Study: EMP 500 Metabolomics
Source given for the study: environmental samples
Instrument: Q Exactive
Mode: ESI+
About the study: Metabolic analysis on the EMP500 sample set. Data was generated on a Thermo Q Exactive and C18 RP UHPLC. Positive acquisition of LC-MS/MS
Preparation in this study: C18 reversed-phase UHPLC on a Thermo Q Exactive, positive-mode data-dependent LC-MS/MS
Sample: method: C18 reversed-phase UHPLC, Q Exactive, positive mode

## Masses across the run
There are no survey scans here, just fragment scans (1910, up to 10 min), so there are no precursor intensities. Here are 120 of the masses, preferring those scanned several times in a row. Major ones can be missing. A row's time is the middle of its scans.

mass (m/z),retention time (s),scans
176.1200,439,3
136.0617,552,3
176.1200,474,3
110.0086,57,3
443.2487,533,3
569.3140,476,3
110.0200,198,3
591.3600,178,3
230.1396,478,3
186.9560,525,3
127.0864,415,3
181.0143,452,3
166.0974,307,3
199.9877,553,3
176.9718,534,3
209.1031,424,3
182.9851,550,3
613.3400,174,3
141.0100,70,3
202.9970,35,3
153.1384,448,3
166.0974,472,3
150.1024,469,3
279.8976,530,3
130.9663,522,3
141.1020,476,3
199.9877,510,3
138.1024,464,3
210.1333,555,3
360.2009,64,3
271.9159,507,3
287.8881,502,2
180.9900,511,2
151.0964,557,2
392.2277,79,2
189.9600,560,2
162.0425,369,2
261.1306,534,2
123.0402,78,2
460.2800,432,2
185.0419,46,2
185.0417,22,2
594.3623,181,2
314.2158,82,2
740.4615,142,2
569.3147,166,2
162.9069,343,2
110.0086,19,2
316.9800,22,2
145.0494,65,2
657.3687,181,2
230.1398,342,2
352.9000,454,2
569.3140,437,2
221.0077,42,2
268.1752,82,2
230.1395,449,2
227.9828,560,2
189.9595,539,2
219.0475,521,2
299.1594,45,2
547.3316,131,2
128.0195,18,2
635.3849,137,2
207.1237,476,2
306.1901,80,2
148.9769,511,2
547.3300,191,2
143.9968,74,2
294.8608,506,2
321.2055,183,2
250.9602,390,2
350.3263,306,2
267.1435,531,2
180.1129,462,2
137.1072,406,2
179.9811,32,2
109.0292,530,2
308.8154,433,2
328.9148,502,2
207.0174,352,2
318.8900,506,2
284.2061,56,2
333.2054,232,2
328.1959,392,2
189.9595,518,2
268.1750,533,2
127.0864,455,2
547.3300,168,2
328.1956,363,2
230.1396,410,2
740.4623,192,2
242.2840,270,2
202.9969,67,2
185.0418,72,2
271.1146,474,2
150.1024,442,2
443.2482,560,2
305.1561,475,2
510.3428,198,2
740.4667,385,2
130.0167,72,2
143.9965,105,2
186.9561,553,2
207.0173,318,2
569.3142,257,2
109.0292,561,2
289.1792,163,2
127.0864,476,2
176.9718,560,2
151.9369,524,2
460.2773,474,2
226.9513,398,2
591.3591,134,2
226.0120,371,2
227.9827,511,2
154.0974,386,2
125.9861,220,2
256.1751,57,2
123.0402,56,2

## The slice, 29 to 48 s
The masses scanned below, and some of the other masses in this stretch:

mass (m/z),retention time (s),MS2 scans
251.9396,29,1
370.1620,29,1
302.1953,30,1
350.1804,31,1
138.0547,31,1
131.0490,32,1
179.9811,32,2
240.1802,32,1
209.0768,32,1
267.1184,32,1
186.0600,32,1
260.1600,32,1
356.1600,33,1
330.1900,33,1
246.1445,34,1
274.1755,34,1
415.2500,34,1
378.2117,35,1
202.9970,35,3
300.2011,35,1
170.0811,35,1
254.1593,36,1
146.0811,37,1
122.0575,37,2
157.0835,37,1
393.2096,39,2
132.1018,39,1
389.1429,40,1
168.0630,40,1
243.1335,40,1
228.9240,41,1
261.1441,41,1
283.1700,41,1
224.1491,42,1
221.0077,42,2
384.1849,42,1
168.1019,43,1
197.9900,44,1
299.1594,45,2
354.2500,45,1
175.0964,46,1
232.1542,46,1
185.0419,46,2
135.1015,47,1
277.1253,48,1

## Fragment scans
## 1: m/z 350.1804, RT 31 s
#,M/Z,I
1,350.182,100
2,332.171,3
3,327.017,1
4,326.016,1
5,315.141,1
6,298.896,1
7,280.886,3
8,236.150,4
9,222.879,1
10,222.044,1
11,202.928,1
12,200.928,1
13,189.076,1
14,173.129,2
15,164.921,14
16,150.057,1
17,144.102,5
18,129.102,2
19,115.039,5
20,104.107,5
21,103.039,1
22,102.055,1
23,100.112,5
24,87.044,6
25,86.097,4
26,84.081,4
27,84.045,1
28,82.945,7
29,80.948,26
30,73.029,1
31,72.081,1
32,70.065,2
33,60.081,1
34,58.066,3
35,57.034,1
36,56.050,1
Ion formula C15H28NO8+; adduct and structure open. This scan alone may not settle the call.

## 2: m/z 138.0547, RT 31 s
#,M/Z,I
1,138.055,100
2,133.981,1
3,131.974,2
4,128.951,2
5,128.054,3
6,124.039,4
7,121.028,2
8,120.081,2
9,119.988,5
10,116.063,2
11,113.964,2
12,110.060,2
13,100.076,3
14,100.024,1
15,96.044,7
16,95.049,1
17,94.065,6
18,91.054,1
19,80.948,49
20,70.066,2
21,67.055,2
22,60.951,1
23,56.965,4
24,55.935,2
Ion formula C7H8NO2+; adduct and structure open.

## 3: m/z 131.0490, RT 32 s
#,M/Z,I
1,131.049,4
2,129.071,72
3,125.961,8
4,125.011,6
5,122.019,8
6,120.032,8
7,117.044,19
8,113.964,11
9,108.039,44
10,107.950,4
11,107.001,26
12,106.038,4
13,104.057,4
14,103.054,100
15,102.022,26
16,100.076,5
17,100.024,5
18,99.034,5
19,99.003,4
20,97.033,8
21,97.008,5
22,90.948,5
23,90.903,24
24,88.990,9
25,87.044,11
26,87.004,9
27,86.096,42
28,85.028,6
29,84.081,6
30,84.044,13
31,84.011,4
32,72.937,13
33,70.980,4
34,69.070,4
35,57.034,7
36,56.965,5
Precursor loses CO to 103.054. By mass alone: 103.054 C8H7+, 84.081 C5H10N+, 57.034 C3H5O+. No formula scored well. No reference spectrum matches.

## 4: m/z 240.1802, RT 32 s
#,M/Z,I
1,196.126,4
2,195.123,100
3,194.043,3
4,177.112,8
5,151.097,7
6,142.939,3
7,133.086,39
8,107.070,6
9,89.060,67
Likely 3,6,9,12-Tetraoxatetradecan-1-ol, CCOCCOCCOCCOCCO (C10H22O5, [M+NH4]+). Estimated probability 0.73. Likely class: Organooxygen compounds.
Peak assignments: 89.060: C4H9O2+; 107.070: C4H11O3+ from *OCCOCCO; 151.097: C6H15O4+ from *OCCOCCOCCO; 177.112: C8H17O4+; 195.123: C8H19O5+
Candidates for C10H22O5 [M+NH4]+, with the chance of each: 3,6,9,12-Tetraoxatetradecan-1-ol, CCOCCOCCOCCOCCO 0.73; other 0.27

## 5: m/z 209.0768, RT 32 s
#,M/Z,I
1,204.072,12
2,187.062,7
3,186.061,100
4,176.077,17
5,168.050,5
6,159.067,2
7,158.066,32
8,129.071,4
Best ion formula, uncertain: C6H13N2O6+. This ion alone may not settle the call. Some main peaks are unassigned, so the spectrum may be mixed.

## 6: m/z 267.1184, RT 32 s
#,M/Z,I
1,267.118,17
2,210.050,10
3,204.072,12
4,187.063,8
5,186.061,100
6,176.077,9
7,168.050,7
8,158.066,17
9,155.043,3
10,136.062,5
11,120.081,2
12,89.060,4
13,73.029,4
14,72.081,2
Appears at about the same time as scan 4, and the two masses fit one molecule, C10H22O5, as [M+NH4]+ there and [M+2Na-H]+ here. Without that clue: Best ion formula, uncertain: C9H19N2O7+. This ion alone may not settle the call. Estimated probability 0.61.
Peak assignments: 89.060: C4H9O2+; 168.050: C4H10NO6+; 186.061: C4H12NO7+; 267.118: C9H19N2O7+ (precursor)

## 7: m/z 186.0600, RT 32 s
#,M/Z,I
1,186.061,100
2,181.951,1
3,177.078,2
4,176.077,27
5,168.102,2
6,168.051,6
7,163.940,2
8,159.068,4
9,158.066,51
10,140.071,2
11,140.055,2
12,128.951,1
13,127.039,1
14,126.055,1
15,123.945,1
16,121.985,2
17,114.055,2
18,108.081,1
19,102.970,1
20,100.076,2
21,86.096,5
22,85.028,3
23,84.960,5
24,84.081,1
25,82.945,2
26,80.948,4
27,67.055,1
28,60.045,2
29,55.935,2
Precursor loses H2O to 168.051, CO to 158.066. By mass alone: 85.028 C4H5O2+. No formula scored well. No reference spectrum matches.

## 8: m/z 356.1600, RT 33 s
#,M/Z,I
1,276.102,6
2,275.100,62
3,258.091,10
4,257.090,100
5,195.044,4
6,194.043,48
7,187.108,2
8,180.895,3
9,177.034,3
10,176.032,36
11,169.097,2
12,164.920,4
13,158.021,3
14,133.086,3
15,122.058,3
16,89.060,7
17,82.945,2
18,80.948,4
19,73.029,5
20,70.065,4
By mass alone: 89.060 C4H9O2+, 73.029 C3H5O2+. No formula scored well. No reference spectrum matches.

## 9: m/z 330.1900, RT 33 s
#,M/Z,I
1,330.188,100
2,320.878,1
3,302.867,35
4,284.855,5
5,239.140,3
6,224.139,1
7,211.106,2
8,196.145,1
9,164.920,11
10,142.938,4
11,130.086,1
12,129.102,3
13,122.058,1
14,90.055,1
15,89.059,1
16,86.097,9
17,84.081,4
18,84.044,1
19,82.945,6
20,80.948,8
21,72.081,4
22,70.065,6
By mass alone: 129.102 C6H13N2O+, 86.097 C5H12N+, 84.081 C5H10N+, 72.081 C4H10N+, 70.065 C4H8N+. Possible markers: 86.097 (leucine or isoleucine immonium), 70.065 (proline immonium). No formula scored well. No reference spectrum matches.

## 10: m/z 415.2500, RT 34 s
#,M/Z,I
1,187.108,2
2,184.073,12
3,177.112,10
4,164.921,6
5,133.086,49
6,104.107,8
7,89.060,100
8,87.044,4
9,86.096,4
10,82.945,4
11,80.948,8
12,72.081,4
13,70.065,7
By mass alone: 104.107 C5H14NO+, 89.060 C4H9O2+, 70.065 C4H8N+. Possible markers: 89.060 (polyethylene glycol unit). No formula scored well. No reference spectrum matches.

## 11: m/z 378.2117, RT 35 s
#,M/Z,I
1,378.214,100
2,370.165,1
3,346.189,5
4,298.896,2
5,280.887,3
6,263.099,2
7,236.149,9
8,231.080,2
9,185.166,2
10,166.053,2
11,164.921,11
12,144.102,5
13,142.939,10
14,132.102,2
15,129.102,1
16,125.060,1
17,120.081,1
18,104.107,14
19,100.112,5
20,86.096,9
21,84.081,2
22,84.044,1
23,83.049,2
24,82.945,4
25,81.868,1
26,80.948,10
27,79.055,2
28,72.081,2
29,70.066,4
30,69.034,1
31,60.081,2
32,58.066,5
Best ion formula, uncertain: C17H32NO8+. This ion alone may not settle the call. Estimated probability 0.68.
Peak assignments: 58.066: C3H8N+; 60.081: C3H10N+; 69.034: C4H5O+; 70.066: C4H8N+; 72.081: C4H10N+; 79.055: C6H7+; 83.049: C5H7O+; 84.044: C4H6NO+; 84.081: C5H10N+; 86.096: C5H12N+; 100.112: C6H14N+; 104.107: C5H14NO+; 120.081: C8H10N+; 125.060: C7H9O2+; 132.102: C6H14NO2+; 144.102: C7H14NO2+; 236.149: C10H22NO5+; 378.214: C17H32NO8+ (precursor)

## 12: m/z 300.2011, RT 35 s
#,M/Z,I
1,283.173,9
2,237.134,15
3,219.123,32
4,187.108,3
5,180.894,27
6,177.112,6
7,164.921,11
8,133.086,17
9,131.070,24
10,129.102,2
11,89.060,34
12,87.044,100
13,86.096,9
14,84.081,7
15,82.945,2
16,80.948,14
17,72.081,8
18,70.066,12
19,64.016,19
Likely Hexaethylene glycol, OCCOCCOCCOCCOCCOCCO (C12H26O7, [M+NH4]+). Estimated probability 0.77. Likely class: Organooxygen compounds.
Peak assignments: 87.044: C4H7O2+; 89.060: C4H9O2+ from *CCOCCO; 131.070: C6H11O3+; 219.123: C10H19O5+; 237.134: C10H21O6+ from *OCCOCCOCCOCCOCCO
Candidates for C12H26O7 [M+NH4]+, with the chance of each: Hexaethylene glycol, OCCOCCOCCOCCOCCOCCO 0.77; other 0.23

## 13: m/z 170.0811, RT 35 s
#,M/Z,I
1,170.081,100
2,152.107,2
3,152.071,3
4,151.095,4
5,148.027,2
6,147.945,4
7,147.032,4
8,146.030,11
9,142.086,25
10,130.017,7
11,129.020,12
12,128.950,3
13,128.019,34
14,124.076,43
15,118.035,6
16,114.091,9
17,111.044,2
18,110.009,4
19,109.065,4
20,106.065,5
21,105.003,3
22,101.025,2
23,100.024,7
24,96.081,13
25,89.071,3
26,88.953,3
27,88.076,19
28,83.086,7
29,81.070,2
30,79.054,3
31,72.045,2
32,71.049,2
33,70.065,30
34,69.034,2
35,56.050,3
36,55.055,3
Likely formula C8H11NO3 ([M+H]+, ion C8H12NO3+). Estimated probability 0.80.
Peak assignments: 55.055: C4H7+; 56.050: C3H6N+; 69.034: C4H5O+; 70.065: C4H8N+; 71.049: C4H7O+; 72.045: C3H6NO+; 79.054: C6H7+; 81.070: C6H9+; 83.086: C6H11+; 88.076: C4H10NO+; 96.081: C6H10N+; 106.065: C7H8N+; 109.065: C7H9O+; 111.044: C6H7O2+; 114.091: C6H12NO+; 124.076: C7H10NO+; 142.086: C7H12NO2+; 152.071: C8H10NO2+; 170.081: C8H12NO3+ (precursor)

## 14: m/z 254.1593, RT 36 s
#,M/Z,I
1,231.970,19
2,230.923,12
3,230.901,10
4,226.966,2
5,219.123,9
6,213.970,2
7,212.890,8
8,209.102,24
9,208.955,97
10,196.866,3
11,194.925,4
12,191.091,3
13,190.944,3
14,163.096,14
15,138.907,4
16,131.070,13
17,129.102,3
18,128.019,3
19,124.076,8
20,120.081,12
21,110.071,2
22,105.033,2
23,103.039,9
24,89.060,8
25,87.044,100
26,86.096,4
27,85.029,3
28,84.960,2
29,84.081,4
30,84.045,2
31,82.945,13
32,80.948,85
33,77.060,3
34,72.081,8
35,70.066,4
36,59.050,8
Likely formula C10H20O6 ([M+NH4]+, ion C10H24NO6+). Some main peaks are unassigned, so the spectrum may be mixed.

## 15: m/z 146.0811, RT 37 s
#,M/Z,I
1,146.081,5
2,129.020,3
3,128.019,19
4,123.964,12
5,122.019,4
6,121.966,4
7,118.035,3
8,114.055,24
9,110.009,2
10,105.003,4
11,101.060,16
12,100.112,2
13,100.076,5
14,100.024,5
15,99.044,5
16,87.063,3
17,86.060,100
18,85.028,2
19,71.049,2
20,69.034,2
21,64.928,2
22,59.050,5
Likely formula C6H11NO3 ([M+H]+, ion C6H12NO3+). Estimated probability 0.93.
Peak assignments: 59.050: C3H7O+; 86.060: C4H8NO+; 99.044: C5H7O2+; 100.076: C5H10NO+; 101.060: C5H9O2+; 114.055: C5H8NO2+; 146.081: C6H12NO3+ (precursor)

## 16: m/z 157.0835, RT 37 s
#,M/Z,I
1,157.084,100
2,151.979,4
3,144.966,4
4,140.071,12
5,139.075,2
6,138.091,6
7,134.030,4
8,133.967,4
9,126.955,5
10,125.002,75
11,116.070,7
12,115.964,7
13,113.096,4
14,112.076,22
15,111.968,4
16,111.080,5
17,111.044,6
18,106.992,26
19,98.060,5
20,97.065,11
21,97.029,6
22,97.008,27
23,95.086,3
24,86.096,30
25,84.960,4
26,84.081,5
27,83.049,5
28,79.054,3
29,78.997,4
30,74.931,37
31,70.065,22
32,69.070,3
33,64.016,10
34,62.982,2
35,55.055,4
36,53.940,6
By mass alone: 116.070 C5H10NO2+, 112.076 C6H10NO+, 111.044 C6H7O2+, 98.060 C5H8NO+, 97.029 C5H5O2+, 84.081 C5H10N+, 83.049 C5H7O+. No formula scored well. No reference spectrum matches.

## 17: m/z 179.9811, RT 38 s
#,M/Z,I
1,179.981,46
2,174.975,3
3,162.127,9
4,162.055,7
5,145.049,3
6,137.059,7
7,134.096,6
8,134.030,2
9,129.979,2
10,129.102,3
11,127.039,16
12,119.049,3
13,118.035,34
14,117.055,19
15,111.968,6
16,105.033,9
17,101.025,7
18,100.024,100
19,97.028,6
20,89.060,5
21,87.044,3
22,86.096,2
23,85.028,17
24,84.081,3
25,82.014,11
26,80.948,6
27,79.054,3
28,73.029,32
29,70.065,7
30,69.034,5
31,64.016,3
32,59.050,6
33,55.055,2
Precursor loses SO3 to 100.024. No formula scored well. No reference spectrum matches.

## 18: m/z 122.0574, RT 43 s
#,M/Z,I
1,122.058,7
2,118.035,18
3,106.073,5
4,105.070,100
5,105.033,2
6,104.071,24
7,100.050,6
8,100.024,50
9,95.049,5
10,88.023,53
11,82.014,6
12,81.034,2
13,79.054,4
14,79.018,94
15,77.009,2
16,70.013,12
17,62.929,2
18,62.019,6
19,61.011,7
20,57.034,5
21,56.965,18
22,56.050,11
By mass alone: 57.034 C3H5O+, 56.050 C3H6N+. No formula scored well. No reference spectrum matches.

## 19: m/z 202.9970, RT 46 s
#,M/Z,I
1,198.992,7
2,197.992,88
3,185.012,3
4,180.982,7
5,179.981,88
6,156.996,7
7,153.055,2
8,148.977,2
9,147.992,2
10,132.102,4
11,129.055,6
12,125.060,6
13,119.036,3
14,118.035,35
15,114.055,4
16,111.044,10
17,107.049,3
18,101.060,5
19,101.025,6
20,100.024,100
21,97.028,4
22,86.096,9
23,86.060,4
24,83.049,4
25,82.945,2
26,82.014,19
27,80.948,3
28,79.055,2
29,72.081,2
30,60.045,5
Reads as magnesium adduct ion (MgC4H7N2O4S+). Estimated probability 0.50.

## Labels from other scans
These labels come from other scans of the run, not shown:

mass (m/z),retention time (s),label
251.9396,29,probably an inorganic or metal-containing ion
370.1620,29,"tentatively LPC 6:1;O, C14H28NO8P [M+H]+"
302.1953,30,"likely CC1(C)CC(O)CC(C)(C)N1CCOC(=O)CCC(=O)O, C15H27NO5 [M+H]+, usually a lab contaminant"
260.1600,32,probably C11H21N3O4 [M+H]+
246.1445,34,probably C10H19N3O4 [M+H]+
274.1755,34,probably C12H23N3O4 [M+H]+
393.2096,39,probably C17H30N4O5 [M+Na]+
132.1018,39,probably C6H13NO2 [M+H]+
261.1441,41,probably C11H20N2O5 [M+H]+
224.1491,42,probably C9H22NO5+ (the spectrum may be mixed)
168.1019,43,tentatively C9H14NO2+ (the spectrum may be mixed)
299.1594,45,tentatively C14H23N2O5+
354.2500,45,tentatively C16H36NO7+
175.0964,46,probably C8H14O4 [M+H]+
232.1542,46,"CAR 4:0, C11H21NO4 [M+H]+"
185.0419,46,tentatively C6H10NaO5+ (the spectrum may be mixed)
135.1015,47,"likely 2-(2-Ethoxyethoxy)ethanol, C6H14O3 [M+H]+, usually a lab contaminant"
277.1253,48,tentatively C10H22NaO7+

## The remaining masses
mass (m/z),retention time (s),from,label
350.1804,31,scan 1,probably C15H28NO8+
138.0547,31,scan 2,probably C7H8NO2+
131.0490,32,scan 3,unknown
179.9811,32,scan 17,unknown
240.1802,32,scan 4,"likely 3,6,9,12-Tetraoxatetradecan-1-ol, C10H22O5 [M+NH4]+, usually a lab contaminant"
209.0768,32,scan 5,tentatively C6H13N2O6+ (the spectrum may be mixed)
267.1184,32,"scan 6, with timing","tentatively C9H19N2O7+, though it may just be [M+2Na-H]+ of the molecule that gives 240.1802 (likely 3,6,9,12-Tetraoxatetradecan-1-ol), usually a lab contaminant"
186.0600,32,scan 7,unknown
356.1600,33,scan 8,unknown
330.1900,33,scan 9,unknown
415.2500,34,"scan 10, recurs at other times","unknown (perhaps background, or a peak's tail)"
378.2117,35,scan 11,tentatively C17H32NO8+
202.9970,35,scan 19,probably a magnesium adduct ion
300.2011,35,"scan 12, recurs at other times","likely Hexaethylene glycol, C12H26O7 [M+NH4]+, usually a lab contaminant (perhaps background, or a peak's tail)"
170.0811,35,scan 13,probably C8H11NO3 [M+H]+
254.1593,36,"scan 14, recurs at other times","probably C10H20O6 [M+NH4]+ (the spectrum may be mixed) (perhaps background, or a peak's tail)"
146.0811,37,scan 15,probably C6H11NO3 [M+H]+
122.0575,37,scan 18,unknown
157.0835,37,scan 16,unknown
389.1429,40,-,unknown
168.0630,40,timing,probably [M+Na]+ of the molecule that gives 146.0811 (C6H11NO3)
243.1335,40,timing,probably [M+H-H2O]+ of the molecule that gives 261.1441 (C11H20N2O5)
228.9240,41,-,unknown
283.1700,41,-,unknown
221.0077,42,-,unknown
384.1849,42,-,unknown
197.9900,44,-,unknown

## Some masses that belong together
- At 37 s, 2 masses probably come from one molecule, C6H11NO3: 146.0811 [M+H]+ and 168.0630 [M+Na]+.
- At 41 s, 2 masses probably come from one molecule, C11H20N2O5: 261.1441 [M+H]+ and 243.1335 [M+H-H2O]+.